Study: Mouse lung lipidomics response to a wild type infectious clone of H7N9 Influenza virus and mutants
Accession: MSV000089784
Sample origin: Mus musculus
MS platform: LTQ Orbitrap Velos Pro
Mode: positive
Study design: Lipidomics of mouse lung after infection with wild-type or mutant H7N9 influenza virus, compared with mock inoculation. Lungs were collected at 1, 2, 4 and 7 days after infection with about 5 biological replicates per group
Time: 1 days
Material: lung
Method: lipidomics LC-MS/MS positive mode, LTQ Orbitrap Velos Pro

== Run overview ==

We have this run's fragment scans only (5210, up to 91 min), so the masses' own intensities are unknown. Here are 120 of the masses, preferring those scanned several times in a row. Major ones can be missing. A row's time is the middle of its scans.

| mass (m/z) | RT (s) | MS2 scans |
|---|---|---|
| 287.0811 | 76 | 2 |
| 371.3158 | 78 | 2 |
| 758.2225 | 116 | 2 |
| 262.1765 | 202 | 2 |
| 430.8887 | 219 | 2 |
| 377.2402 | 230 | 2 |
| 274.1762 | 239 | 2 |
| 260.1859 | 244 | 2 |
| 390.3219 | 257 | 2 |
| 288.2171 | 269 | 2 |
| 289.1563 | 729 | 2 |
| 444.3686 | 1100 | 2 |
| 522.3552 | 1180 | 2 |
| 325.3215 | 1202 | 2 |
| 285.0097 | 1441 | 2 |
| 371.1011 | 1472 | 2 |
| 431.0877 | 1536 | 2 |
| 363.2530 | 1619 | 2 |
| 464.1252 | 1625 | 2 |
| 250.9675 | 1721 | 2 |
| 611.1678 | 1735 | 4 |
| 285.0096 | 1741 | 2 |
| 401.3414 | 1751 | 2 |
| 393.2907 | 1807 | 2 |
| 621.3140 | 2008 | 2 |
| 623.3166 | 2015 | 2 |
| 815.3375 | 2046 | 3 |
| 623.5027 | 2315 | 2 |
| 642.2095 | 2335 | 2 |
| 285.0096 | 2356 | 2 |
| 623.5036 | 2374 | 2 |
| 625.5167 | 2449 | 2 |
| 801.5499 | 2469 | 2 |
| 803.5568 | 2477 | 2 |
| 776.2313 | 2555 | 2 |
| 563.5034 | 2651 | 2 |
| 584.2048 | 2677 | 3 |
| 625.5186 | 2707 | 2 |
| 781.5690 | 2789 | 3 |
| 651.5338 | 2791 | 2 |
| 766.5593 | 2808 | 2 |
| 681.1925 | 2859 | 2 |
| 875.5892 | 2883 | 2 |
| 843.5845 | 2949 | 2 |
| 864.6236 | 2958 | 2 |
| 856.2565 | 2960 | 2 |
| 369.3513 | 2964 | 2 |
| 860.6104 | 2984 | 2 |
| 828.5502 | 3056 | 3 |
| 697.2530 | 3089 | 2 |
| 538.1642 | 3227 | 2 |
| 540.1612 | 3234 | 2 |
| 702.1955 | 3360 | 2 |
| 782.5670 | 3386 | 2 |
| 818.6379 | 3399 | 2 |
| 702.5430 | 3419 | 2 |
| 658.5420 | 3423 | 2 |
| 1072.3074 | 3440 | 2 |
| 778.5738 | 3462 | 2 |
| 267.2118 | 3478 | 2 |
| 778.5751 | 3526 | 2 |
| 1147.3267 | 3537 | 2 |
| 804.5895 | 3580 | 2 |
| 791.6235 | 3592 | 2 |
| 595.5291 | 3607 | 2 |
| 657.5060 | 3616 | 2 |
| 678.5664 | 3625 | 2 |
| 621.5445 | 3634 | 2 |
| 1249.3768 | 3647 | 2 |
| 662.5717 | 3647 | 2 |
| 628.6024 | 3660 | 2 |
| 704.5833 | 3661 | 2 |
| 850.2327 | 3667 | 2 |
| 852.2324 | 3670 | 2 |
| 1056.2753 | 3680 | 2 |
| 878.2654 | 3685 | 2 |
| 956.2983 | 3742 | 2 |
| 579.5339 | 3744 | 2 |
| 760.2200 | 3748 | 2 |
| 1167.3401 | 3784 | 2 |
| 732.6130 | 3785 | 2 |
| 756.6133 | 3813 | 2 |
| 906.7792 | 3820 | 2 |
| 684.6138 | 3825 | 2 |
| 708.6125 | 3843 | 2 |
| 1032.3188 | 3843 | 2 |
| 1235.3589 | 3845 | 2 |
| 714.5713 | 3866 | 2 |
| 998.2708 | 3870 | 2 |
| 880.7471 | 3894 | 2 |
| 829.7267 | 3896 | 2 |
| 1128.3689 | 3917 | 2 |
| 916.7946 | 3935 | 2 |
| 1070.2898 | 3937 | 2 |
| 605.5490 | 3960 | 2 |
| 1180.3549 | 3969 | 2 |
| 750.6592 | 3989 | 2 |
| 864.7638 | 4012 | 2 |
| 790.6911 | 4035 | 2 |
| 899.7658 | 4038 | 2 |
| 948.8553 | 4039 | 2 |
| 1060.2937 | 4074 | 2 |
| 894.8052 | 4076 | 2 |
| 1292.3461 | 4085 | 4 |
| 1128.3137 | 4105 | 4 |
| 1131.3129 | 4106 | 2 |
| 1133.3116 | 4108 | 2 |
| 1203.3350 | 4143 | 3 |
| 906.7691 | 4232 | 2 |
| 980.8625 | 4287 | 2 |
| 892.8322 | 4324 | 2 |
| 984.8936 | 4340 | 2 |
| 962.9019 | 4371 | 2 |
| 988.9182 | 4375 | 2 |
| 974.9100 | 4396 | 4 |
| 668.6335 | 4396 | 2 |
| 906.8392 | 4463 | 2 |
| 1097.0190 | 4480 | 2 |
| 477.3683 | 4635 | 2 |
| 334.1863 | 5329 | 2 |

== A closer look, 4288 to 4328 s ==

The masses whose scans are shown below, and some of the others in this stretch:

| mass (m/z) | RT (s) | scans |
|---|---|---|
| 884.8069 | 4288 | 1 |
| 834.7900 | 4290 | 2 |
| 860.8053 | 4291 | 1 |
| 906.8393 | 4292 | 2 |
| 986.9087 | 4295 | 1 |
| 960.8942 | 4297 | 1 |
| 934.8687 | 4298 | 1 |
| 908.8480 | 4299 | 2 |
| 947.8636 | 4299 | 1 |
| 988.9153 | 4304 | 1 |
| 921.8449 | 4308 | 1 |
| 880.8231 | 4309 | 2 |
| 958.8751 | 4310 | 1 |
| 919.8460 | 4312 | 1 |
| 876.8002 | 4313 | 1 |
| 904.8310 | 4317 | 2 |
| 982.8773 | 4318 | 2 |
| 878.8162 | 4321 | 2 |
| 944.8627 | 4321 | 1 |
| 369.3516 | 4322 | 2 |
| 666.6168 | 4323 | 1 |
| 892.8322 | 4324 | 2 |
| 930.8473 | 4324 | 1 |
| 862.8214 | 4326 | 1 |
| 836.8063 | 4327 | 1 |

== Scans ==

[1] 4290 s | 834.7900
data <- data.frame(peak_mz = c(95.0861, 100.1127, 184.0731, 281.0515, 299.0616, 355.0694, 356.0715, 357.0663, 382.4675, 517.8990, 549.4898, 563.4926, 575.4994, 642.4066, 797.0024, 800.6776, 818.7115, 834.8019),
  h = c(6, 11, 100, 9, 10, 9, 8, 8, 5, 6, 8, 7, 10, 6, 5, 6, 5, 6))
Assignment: Small ions: 100.1127 C6H14N+, 95.0861 C7H11+.

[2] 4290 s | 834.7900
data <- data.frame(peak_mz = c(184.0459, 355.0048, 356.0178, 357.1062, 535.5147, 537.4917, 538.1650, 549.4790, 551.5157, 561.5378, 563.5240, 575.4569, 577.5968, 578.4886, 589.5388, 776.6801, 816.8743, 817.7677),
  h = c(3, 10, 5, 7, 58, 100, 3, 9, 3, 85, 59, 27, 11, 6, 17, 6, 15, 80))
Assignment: Best ion formula, uncertain: C53H104NO5+.

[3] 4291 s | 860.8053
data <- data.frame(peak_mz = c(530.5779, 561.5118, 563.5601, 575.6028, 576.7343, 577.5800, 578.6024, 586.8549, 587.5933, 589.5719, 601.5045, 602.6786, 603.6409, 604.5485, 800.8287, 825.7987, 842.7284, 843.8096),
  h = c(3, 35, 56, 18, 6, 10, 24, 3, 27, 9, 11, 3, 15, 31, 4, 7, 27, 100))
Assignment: Best ion formula, uncertain: C55H106NO5+.

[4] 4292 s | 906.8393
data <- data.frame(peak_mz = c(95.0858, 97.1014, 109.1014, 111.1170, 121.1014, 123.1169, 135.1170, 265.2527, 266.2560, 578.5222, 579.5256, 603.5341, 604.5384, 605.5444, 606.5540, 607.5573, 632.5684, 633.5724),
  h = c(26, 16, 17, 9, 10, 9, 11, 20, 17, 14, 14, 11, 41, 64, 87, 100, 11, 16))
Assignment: Best ion formula, uncertain: C57H110NO6+. The selected precursor is its M+2 isotope peak.

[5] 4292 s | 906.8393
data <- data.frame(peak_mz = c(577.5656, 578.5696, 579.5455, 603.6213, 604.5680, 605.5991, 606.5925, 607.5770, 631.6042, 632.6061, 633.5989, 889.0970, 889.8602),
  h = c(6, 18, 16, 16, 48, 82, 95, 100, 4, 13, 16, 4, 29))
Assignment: Best ion formula, uncertain: C57H110NO6+. The selected precursor is its M+2 isotope peak.

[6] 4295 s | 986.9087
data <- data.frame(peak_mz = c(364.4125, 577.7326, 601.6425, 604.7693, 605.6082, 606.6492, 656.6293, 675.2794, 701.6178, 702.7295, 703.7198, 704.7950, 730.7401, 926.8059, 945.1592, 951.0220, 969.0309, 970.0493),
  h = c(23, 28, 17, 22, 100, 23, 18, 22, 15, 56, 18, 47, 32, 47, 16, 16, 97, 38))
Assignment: Best ion formula, uncertain: C63H120NO6+.

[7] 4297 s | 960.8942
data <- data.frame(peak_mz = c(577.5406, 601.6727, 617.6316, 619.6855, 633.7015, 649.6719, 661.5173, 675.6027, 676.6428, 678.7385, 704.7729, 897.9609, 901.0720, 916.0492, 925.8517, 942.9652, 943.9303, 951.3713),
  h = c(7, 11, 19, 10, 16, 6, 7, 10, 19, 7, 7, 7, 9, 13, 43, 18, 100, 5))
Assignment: Best ion formula, uncertain: C61H118NO6+.

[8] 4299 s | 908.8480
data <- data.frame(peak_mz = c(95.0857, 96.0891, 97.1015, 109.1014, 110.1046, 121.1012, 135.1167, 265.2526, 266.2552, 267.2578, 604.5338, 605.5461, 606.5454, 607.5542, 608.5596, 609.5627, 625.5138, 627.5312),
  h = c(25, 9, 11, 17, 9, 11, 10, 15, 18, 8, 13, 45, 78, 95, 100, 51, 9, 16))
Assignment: Small ions: 135.1167 C10H15+, 121.1012 C9H13+, 109.1014 C8H13+, 97.1015 C7H13+, 95.0857 C7H11+.

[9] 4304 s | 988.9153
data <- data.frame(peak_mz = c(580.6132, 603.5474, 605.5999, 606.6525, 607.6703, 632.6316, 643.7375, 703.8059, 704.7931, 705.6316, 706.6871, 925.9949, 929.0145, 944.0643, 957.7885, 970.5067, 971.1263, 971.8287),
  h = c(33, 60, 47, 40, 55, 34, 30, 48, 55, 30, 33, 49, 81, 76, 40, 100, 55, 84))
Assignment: Best ion formula, uncertain: C63H120NO6+. The selected precursor is its M+2 isotope peak.

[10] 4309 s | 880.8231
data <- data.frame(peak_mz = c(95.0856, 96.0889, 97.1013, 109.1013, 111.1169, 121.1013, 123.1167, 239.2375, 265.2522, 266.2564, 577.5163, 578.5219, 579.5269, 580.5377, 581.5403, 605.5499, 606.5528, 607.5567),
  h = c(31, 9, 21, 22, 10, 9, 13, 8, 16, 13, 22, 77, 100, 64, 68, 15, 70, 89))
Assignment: Best ion formula, uncertain: C55H108NO6+. The selected precursor is its M+2 isotope peak.

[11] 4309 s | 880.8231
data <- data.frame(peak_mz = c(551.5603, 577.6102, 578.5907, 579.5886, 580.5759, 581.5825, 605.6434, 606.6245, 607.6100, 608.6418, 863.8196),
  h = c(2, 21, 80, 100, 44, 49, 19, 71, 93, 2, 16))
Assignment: Best ion formula, uncertain: C55H108NO6+. The selected precursor is its M+2 isotope peak.

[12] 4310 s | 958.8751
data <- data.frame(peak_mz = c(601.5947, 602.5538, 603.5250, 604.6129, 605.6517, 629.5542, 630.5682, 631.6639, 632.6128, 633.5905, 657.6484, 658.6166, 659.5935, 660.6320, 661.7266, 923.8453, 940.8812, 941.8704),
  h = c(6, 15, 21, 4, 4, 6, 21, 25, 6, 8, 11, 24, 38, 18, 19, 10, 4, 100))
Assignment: Best ion formula, uncertain: C61H116NO6+.

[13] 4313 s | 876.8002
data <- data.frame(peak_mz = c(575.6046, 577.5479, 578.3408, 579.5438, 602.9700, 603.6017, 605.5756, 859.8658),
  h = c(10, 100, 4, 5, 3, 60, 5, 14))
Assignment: Best ion formula, uncertain: C55H106NO6+. This scan alone may not settle the call.

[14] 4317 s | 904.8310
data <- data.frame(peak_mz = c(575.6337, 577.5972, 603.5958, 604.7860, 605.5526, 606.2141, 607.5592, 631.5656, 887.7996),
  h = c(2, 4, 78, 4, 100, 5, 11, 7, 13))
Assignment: Ion formula C57H110NO6+; adduct and structure open.
Assigned peaks:
m/z 605.5526 C39H73O4+
m/z 631.5656 C41H75O4+

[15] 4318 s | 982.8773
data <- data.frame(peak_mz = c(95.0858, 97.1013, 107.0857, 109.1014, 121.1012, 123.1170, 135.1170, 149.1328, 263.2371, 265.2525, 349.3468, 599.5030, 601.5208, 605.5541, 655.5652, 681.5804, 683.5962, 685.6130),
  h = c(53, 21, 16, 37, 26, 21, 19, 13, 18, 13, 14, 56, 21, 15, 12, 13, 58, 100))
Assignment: [M+NH4]+ of TG 60:5, C63H112O6 (rule-based lipid annotation).
Assigned peaks:
m/z 95.0858 C7H11+
m/z 97.1013 C7H13+
m/z 107.0857 C8H11+
m/z 109.1014 C8H13+
m/z 121.1012 C9H13+
m/z 123.1170 C9H15+
m/z 135.1170 C10H15+
m/z 149.1328 C11H17+
m/z 263.2371 C18H31O+
m/z 265.2525 C18H33O+
m/z 349.3468 C24H45O+
m/z 599.5030 C39H67O4+
m/z 601.5208 C39H69O4+
m/z 655.5652 C43H75O4+
m/z 681.5804 C45H77O4+
m/z 683.5962 C45H79O4+
m/z 685.6130 C45H81O4+

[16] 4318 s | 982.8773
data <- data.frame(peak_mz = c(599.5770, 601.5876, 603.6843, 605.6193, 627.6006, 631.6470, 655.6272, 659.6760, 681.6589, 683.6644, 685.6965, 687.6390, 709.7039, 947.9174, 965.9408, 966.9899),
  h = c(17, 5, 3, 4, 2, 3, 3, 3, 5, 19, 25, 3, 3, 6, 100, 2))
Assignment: Ion formula C63H116NO6+; adduct and structure open. This scan alone may not settle the call. Much of the strong signal is not assigned to this ion.

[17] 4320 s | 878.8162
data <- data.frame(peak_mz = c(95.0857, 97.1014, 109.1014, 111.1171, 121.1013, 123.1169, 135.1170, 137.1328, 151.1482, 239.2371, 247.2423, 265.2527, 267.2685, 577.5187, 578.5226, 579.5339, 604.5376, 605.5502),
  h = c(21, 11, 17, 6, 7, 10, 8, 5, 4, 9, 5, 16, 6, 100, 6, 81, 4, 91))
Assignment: triacylglycerol; TG 52:1; C55H104O6; [M+NH4]+.
Assigned peaks:
m/z 95.0857 C7H11+
m/z 97.1014 C7H13+
m/z 109.1014 C8H13+
m/z 111.1171 C8H15+
m/z 121.1013 C9H13+
m/z 123.1169 C9H15+
m/z 135.1170 C10H15+
m/z 137.1328 C10H17+
m/z 239.2371 C16H31O+
m/z 247.2423 C18H31+
m/z 265.2527 C18H33O+
m/z 267.2685 C18H35O+
m/z 577.5187 C37H69O4+
m/z 579.5339 C37H71O4+
m/z 605.5502 C39H73O4+

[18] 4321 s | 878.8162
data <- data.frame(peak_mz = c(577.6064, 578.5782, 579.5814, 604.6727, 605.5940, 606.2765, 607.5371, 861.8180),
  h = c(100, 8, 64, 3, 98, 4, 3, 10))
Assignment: Best ion formula, uncertain: C55H108NO6+. This scan alone may not settle the call.

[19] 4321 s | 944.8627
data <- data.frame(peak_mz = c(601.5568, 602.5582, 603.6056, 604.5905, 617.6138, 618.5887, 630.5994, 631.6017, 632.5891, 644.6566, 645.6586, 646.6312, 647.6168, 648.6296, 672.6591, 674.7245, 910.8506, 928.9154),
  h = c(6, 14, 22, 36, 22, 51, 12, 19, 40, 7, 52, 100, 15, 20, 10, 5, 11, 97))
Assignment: Best ion formula, uncertain: C60H114NO6+.

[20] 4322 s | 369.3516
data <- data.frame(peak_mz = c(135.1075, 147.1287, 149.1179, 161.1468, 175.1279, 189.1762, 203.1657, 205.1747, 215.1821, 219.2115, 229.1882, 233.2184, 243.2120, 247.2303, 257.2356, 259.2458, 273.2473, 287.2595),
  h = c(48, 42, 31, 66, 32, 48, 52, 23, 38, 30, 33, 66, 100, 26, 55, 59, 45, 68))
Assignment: Best ion formula, uncertain: C27H45+. Much of the strong signal is not assigned to this ion.

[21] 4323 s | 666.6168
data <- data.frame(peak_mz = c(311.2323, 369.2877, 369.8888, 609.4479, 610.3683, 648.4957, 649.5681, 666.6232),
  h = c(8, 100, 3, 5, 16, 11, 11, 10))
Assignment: Best ion formula, uncertain: C45H80NO2+. This scan alone may not settle the call. Much of the strong signal is not assigned to this ion.

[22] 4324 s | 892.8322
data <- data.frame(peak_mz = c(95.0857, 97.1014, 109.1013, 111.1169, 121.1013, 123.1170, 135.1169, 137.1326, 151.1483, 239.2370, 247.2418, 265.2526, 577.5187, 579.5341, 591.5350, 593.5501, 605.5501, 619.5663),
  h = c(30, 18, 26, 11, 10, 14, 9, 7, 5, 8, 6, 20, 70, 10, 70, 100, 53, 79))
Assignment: Level 3: TG 53:1 | C56H106O6 | [M+NH4]+.
Assigned peaks:
m/z 95.0857 C7H11+
m/z 97.1014 C7H13+
m/z 109.1013 C8H13+
m/z 111.1169 C8H15+
m/z 121.1013 C9H13+
m/z 123.1170 C9H15+
m/z 135.1169 C10H15+
m/z 137.1326 C10H17+
m/z 151.1483 C11H19+
m/z 239.2370 C16H31O+
m/z 247.2418 C18H31+
m/z 265.2526 C18H33O+
m/z 577.5187 C37H69O4+
m/z 579.5341 C37H71O4+
m/z 591.5350 C38H71O4+
m/z 593.5501 C38H73O4+
m/z 605.5501 C39H73O4+
m/z 619.5663 C40H75O4+

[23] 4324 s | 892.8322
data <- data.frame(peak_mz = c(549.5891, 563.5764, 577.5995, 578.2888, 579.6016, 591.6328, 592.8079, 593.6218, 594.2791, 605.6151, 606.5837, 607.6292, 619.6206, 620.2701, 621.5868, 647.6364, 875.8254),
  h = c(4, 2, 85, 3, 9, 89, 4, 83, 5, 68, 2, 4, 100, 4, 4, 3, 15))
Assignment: Best ion formula, uncertain: C56H110NO6+.

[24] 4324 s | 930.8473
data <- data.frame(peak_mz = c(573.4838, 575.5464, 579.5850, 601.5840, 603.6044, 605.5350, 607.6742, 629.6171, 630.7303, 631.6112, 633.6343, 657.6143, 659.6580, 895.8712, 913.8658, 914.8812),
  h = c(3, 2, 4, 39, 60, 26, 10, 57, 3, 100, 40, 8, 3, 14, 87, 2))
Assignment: Best ion formula, uncertain: C59H112NO6+.

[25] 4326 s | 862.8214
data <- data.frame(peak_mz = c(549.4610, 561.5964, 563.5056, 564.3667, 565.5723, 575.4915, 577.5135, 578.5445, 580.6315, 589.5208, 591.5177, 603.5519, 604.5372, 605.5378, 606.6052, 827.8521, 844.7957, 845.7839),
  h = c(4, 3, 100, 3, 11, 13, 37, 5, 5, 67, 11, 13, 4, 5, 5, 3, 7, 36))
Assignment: Best ion formula, uncertain: C55H108NO5+. This scan alone may not settle the call.

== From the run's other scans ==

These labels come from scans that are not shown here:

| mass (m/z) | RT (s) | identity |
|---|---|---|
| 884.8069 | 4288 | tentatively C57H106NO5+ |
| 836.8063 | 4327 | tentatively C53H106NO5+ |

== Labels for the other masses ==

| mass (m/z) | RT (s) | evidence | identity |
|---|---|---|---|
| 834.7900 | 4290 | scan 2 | tentatively C53H104NO5+ |
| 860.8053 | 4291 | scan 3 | tentatively C55H106NO5+ |
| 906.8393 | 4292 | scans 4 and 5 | perhaps an isotope peak of C57H110NO6+ |
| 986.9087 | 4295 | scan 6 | tentatively C63H120NO6+ |
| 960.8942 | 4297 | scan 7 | tentatively C61H118NO6+ |
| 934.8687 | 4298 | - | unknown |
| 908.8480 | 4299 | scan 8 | unknown |
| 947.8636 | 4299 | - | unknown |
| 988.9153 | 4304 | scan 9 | perhaps an isotope peak of C63H120NO6+ |
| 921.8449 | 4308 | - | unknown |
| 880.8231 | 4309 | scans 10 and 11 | perhaps an isotope peak of C55H108NO6+ |
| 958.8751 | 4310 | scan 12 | tentatively C61H116NO6+ |
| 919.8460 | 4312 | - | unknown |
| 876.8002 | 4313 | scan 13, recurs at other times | tentatively C55H106NO6+ (perhaps background, or a peak's tail) |
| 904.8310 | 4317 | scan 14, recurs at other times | C57H110NO6+ (perhaps background, or a peak's tail) |
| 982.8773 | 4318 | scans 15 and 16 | TG 60:5, C63H112O6 [M+NH4]+ |
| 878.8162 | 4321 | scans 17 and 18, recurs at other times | TG 52:1, C55H104O6 [M+NH4]+ (perhaps background, or a peak's tail) |
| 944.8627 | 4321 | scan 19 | tentatively C60H114NO6+ |
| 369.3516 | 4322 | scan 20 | tentatively C27H45+ (the spectrum may be mixed) |
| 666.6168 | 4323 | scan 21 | tentatively C45H80NO2+ (the spectrum may be mixed) |
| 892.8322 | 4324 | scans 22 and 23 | TG 53:1, C56H106O6 [M+NH4]+ |
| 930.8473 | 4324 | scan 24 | tentatively C59H112NO6+ |
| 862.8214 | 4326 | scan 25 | tentatively C55H108NO5+ |